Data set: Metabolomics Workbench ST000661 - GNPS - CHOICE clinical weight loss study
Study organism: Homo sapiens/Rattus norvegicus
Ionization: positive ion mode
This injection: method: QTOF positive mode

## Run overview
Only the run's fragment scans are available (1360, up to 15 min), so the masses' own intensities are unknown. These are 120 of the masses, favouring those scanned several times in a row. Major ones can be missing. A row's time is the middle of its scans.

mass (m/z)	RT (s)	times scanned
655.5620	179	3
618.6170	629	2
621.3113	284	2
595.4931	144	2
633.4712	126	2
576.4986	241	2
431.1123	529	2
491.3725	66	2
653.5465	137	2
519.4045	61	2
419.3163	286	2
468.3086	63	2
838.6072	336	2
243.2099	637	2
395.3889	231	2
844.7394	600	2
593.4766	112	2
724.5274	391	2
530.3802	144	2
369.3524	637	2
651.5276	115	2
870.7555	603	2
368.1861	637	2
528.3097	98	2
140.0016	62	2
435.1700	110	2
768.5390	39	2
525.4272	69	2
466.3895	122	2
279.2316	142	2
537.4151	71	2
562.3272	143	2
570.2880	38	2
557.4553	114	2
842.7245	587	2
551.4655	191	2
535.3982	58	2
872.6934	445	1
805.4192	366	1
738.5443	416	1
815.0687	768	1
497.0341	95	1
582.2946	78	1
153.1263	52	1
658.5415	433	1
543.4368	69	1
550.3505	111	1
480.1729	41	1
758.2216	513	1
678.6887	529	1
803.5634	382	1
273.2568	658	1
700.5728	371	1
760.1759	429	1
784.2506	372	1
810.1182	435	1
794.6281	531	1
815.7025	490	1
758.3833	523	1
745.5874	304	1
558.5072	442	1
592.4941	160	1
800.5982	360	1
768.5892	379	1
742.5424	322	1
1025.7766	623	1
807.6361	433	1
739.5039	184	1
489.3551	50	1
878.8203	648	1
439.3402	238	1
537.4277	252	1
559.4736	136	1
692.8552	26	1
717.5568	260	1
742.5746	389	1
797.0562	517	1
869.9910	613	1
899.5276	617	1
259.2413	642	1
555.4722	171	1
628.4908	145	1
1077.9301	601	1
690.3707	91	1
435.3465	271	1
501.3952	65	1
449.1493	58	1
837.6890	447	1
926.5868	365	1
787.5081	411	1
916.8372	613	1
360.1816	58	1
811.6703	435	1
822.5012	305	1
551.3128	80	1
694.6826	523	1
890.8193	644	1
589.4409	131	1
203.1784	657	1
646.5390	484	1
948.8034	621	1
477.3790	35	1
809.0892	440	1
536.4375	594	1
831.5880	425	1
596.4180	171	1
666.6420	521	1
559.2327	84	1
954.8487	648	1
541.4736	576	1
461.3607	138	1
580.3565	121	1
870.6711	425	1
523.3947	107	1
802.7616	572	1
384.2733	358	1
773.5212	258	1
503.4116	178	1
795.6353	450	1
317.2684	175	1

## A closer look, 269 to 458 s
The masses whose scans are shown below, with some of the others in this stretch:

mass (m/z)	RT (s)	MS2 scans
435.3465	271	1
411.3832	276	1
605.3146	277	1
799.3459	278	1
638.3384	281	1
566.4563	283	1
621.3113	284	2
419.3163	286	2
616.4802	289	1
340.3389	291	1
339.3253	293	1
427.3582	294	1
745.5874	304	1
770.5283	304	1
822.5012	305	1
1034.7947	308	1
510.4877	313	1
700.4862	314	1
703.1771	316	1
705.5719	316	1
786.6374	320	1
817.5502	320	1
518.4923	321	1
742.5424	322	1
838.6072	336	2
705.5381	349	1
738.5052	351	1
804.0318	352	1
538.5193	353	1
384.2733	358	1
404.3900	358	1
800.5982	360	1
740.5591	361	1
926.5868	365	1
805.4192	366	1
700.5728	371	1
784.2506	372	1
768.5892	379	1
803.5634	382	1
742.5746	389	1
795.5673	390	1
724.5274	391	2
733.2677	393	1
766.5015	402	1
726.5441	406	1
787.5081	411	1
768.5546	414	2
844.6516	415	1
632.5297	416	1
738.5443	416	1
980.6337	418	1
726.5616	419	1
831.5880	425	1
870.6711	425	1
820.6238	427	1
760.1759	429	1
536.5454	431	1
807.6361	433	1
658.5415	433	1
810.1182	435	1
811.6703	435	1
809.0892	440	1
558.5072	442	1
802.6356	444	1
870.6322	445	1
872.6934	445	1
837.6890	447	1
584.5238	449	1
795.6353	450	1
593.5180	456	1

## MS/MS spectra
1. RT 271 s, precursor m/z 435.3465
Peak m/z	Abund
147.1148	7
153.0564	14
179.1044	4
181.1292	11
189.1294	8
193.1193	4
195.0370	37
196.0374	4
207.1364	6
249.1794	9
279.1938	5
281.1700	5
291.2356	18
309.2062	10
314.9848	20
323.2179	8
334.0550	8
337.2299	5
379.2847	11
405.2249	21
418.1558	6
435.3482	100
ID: Tentative composition C27H47O4+. A better scan would help confirm this. Some main peaks are unassigned, so the spectrum may be mixed.

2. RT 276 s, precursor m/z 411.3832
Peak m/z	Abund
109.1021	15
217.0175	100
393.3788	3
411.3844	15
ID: Tentative composition C26H51O3+. Some main peaks are unassigned, so the spectrum may be mixed.

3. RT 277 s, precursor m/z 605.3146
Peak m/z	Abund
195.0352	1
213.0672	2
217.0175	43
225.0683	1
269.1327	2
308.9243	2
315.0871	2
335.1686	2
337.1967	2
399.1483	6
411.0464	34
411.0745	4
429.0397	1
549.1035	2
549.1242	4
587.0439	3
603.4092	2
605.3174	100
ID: [M+H]+ of C33H50O6P2; best candidate, uncertain: Bis (2,4-di-tert-butylphenyl) pentaerythritol diphosphite, CC(C)(C)c1ccc(OP2OCC3(CO2)COP(Oc2ccc(C(C)(C)C)cc2C(C)(C)C)OC3)c(C(C)(C)C)c1. Estimated probability 0.54.
Candidates for C33H50O6P2 [M+H]+, with the chance of each: Bis (2,4-di-tert-butylphenyl) pentaerythritol diphosphite, CC(C)(C)c1ccc(OP2OCC3(CO2)COP(Oc2ccc(C(C)(C)C)cc2C(C)(C)C)OC3)c(C(C)(C)C)c1 (0.54); not listed (0.46)
Assigned peaks: 213.0672 = C10H14O3P+; 217.0175 = C8H11O3P2+; 269.1327 = C21H17+; 399.1483 = C19H29O5P2+; 605.3174 = C33H51O6P2+ (precursor)

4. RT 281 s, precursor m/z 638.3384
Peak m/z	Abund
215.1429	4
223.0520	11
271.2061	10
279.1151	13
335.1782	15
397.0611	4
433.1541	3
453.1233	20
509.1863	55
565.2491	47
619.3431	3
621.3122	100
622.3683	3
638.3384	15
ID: Tentative composition C33H54NO7P2+. Estimated probability 0.59.
Candidates for C33H50O7P2 [M+NH4]+, with the chance of each: CC(C)(C)c1ccc(OP2OCC3(CO2)COP(=O)(Oc2ccc(C(C)(C)C)cc2C(C)(C)C)OC3)c(C(C)(C)C)c1 (0.39); not listed (0.61)
Assigned peaks: 223.0520 = C11H12O3P+; 271.2061 = C19H27O+; 279.1151 = C15H20O3P+; 335.1782 = C19H28O3P+; 397.0611 = C17H19O7P2+; 453.1233 = C21H27O7P2+ (C12H27N lost); 509.1863 = C25H35O7P2+ (C8H19N lost); 565.2491 = C29H43O7P2+ (C4H11N lost); 621.3122 = C33H51O7P2+ (NH3 lost); 638.3384 = C33H54NO7P2+ (precursor)

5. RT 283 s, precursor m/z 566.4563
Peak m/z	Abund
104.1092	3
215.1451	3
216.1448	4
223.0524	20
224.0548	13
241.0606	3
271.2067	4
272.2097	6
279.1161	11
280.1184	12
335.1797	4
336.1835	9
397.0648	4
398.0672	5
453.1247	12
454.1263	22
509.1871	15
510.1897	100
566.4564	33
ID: Tentative composition C30H65NO6P+.

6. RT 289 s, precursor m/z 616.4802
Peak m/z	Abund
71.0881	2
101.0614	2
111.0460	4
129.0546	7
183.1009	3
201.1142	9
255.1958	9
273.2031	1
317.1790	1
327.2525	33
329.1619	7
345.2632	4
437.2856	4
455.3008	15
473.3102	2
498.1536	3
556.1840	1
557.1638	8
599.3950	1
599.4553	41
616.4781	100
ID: Tentative composition C34H66NO8+. Estimated probability 0.59.
Candidates for C34H62O8 [M+NH4]+, with the chance of each: CCCCCCCCCOC(=O)CCCCC(=O)OCCCCOC(=O)CCCCC(=O)OCCCCCCCCC (in silico) (0.07); CC(C)CCCCCCOC(=O)CCCCC(=O)OCCCCOC(=O)CCCCC(=O)OCCCCCCC(C)C (in silico) (0.03); not listed (0.90)
Assigned peaks: 129.0546 = C6H9O3+; 255.1958 = C15H27O3+; 327.2525 = C19H35O4+; 329.1619 = C16H25O7+; 345.2632 = C19H37O5+; 599.4553 = C34H63O8+ (NH3 lost); 616.4781 = C34H66NO8+ (precursor)

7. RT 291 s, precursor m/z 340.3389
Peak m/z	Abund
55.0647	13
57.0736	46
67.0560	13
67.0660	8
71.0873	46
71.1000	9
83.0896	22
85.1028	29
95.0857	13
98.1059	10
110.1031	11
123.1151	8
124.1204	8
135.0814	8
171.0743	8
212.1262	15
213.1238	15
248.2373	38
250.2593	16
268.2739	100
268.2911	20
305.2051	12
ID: Fragments with one fitting formula: 135.0814 C9H11O+, 95.0857 C7H11+.

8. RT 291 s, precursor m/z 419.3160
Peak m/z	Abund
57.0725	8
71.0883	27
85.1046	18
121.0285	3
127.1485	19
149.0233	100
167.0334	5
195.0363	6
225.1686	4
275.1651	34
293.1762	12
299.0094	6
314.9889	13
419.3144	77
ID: Ion C26H43O4+, likely [M+H]+ of C26H42O4; structure open. Estimated probability 0.81. Likely class: Benzene and substituted derivatives. A better scan would help confirm this.
Candidates for C26H42O4 [M+H]+, with the chance of each: Diisononyl phthalate, CC(C)CCCCCCOC(=O)c1ccccc1C(=O)OCCCCCCC(C)C (0.12); bis(3,4,4-trimethylhexyl) benzene-1,2-dicarboxylate, CCC(C)(C)C(C)CCOC(=O)c1ccccc1C(=O)OCCC(C)C(C)(C)CC (0.07); Dinonyl phthalate, CCCCCCCCCOC(=O)c1ccccc1C(=O)OCCCCCCCCC (0.07); bis(4,6-dimethylheptyl) benzene-1,2-dicarboxylate, CC(C)CC(C)CCCOC(=O)c1ccccc1C(=O)OCCCC(C)CC(C)C (0.06); Octyl decyl phthalate, CCCCCCCCCCOC(=O)c1ccccc1C(=O)OCCCCCCCC (0.06); not listed (0.62)
Assigned peaks: 127.1485 = C9H19+; 149.0233 = C8H5O3+; 275.1651 = C17H23O3+ (C9H20O lost); 293.1762 = C17H25O4+ (C9H18 lost); 419.3144 = C26H43O4+ (precursor)

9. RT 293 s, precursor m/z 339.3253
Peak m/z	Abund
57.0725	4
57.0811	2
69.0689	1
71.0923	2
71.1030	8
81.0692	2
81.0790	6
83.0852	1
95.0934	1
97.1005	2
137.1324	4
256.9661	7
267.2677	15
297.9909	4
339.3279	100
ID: Tentative composition C22H43O2+.

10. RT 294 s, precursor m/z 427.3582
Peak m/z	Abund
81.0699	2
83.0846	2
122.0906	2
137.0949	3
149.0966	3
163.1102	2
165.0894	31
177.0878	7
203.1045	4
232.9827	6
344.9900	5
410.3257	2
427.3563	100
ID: Ion C29H47O2+, likely [M+H]+ of C29H46O2; structure open.

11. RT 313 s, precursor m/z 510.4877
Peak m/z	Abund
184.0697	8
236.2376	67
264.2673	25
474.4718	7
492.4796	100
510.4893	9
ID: Ion C32H64NO3+, likely [M+H]+ of C32H63NO3; structure open. Estimated probability 0.99. Likely class: Sphingolipids.
Assigned peaks: 236.2376 = C16H30N+; 492.4796 = C32H62NO2+ (H2O lost); 510.4893 = C32H64NO3+ (precursor)

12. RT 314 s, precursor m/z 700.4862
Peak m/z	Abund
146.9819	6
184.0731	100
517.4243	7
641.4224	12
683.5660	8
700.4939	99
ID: Ion formula C36H72NNaO8P+; adduct and structure open. Estimated probability 0.99. Likely class: Glycerophospholipids.
Assigned peaks: 146.9819 = C2H5NaO4P+; 700.4939 = C36H72NNaO8P+ (precursor)

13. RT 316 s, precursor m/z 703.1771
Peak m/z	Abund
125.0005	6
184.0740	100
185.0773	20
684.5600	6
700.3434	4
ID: Unassigned.

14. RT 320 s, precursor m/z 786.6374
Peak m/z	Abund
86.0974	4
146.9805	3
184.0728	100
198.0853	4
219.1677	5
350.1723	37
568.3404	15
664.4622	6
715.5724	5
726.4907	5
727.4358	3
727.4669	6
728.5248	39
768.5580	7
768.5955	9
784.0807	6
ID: Tentative composition C45H89NO7P+.
Assigned peaks: 86.0974 = C5H12N+; 350.1723 = C15H29NO6P+

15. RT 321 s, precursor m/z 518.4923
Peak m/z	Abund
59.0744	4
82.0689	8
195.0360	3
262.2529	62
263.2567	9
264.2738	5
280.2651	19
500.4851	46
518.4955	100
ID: Ion formula C34H64NO2+; adduct and structure open. Estimated probability 1.00.
Assigned peaks: 262.2529 = C18H32N+; 280.2651 = C18H34NO+; 500.4851 = C34H62NO+ (H2O lost); 518.4955 = C34H64NO2+ (precursor)

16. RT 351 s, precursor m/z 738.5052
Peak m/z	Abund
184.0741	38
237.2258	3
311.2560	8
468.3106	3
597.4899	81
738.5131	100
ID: Ion formula C41H73NO8P+; adduct and structure open. Estimated probability 0.99. Likely class: Glycerophospholipids.
Assigned peaks: 184.0741 = C5H15NO4P+; 597.4899 = C39H65O4+ (C2H8NO4P lost); 738.5131 = C41H73NO8P+ (precursor)

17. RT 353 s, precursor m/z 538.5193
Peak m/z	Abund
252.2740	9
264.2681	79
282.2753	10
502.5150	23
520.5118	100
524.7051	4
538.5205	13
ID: Ion C34H68NO3+, likely [M+H]+ of C34H67NO3; structure open. Estimated probability 0.98. Likely class: Sphingolipids.
Assigned peaks: 264.2681 = C18H34N+; 520.5118 = C34H66NO2+ (H2O lost); 538.5205 = C34H68NO3+ (precursor)

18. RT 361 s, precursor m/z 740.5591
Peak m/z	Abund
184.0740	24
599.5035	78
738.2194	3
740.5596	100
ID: Ion formula C42H79NO7P+; adduct and structure open. Estimated probability 0.91.
Assigned peaks: 184.0740 = C5H15NO4P+; 599.5035 = C39H67O4+; 740.5596 = C42H79NO7P+ (precursor)

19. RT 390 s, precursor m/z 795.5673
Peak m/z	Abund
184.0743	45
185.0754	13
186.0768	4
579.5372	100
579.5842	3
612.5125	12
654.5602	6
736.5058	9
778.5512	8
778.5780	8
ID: Ion C44H80N2O8P+, likely [M+NH4]+ of C44H76NO8P; structure open. Estimated probability 0.80. Likely class: Glycerophospholipids.
Assigned peaks: 184.0743 = C5H15NO4P+; 612.5125 = C36H71NO4P+ (C8H9NO4 lost); 654.5602 = C39H77NO4P+ (C5H3NO4 lost)

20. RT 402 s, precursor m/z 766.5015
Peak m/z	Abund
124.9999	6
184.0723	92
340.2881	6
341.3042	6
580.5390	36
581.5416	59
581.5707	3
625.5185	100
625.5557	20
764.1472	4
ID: Tentative composition C42H73NO9P+.

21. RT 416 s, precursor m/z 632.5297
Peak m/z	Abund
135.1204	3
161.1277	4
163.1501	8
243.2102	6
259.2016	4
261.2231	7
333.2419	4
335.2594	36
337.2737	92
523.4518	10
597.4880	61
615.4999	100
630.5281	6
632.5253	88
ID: Ion C39H70NO5+, likely [M+NH4]+ of C39H66O5; structure open. Estimated probability 0.99. Likely class: Glycerolipids.
Assigned peaks: 261.2231 = C18H29O+; 335.2594 = C21H35O3+; 337.2737 = C21H37O3+; 523.4518 = C36H59O2+; 597.4880 = C39H65O4+ (H2O + NH3 lost); 615.4999 = C39H67O5+ (NH3 lost); 632.5253 = C39H70NO5+ (precursor)

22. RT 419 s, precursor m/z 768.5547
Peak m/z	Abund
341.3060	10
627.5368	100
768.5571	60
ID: Ion formula C43H79NO8P+; adduct and structure open. Estimated probability 0.96. Likely class: Glycerophospholipids.
Assigned peaks: 341.3060 = C21H41O3+; 627.5368 = C41H71O4+ (C2H8NO4P lost); 768.5571 = C43H79NO8P+ (precursor)

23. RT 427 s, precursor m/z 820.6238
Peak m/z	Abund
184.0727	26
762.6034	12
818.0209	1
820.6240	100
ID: Ion formula C48H87NO7P+; adduct and structure open. Estimated probability 0.94. Likely class: Glycerophospholipids.

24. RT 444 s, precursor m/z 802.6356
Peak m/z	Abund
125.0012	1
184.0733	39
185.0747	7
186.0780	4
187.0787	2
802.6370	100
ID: Lipid: PC 37:1 (C45H88NO8P, [M+H]+).
Assigned peaks: 184.0733 = C5H15NO4P+; 802.6370 = C45H89NO8P+ (precursor)

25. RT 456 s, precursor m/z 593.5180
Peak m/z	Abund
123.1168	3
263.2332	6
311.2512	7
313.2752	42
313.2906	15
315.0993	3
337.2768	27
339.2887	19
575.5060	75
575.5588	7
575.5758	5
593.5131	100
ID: Ion C37H69O5+, likely [M+H]+ of C37H68O5; structure open. Estimated probability 0.98. Likely class: Glycerolipids.
Assigned peaks: 123.1168 = C9H15+; 313.2752 = C19H37O3+; 313.2906 = C23H37+; 339.2887 = C21H39O3+; 575.5060 = C37H67O4+ (H2O lost); 593.5131 = C37H69O5+ (precursor)

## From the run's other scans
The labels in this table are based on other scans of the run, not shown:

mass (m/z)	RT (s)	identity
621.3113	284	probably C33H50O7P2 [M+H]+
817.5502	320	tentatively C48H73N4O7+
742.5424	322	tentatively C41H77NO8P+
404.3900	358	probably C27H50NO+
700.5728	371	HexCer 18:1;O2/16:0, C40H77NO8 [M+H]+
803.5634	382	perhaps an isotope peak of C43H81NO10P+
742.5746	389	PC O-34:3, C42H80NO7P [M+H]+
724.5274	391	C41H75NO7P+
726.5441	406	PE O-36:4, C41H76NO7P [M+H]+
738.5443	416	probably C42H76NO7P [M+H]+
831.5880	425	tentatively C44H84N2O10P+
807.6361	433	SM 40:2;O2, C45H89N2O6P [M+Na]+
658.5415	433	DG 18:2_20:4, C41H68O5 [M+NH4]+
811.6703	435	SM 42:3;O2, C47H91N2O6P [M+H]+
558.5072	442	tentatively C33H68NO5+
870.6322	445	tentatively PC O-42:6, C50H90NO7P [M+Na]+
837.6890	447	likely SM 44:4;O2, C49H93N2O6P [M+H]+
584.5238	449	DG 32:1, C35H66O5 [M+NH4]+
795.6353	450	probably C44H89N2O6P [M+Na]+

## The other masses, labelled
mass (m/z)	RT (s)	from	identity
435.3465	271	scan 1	tentatively C27H47O4+ (the spectrum may be mixed)
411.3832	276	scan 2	tentatively C26H51O3+ (the spectrum may be mixed)
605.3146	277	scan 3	tentatively Bis (2,4-di-tert-butylphenyl) pentaerythritol diphosphite, C33H50O6P2 [M+H]+, usually a lab contaminant
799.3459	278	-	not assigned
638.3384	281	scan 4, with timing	probably [M+NH4]+ of the molecule that gives 621.3113 (C33H50O7P2)
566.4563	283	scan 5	tentatively C30H65NO6P+
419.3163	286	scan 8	probably C26H42O4 [M+H]+
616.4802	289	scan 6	tentatively C34H66NO8+
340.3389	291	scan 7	not assigned
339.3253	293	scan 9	tentatively C22H43O2+
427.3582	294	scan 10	probably C29H46O2 [M+H]+
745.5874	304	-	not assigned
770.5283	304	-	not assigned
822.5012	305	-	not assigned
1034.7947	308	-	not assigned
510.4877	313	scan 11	probably C32H63NO3 [M+H]+
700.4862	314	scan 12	C36H72NNaO8P+
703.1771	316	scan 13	not assigned
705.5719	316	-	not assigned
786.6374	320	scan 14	tentatively C45H89NO7P+
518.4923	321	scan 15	C34H64NO2+
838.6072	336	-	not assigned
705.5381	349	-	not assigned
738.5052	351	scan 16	C41H73NO8P+
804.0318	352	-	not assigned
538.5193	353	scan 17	probably C34H67NO3 [M+H]+
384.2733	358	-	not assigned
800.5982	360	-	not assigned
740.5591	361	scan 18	C42H79NO7P+
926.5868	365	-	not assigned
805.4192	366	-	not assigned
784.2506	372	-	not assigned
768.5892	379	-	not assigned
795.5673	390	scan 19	probably C44H76NO8P [M+NH4]+
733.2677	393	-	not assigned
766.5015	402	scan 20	tentatively C42H73NO9P+
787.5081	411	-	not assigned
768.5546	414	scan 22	C43H79NO8P+
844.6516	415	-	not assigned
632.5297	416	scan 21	probably C39H66O5 [M+NH4]+
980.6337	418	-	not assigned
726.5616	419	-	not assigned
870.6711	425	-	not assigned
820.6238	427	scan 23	C48H87NO7P+
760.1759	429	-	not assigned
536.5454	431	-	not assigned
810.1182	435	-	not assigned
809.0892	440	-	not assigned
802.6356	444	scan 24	PC 37:1, C45H88NO8P [M+H]+
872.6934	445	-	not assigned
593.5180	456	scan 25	probably C37H68O5 [M+H]+

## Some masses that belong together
- At 284 s, 2 masses probably come from one molecule, C33H50O7P2: 621.3113 [M+H]+ and 638.3384 [M+NH4]+.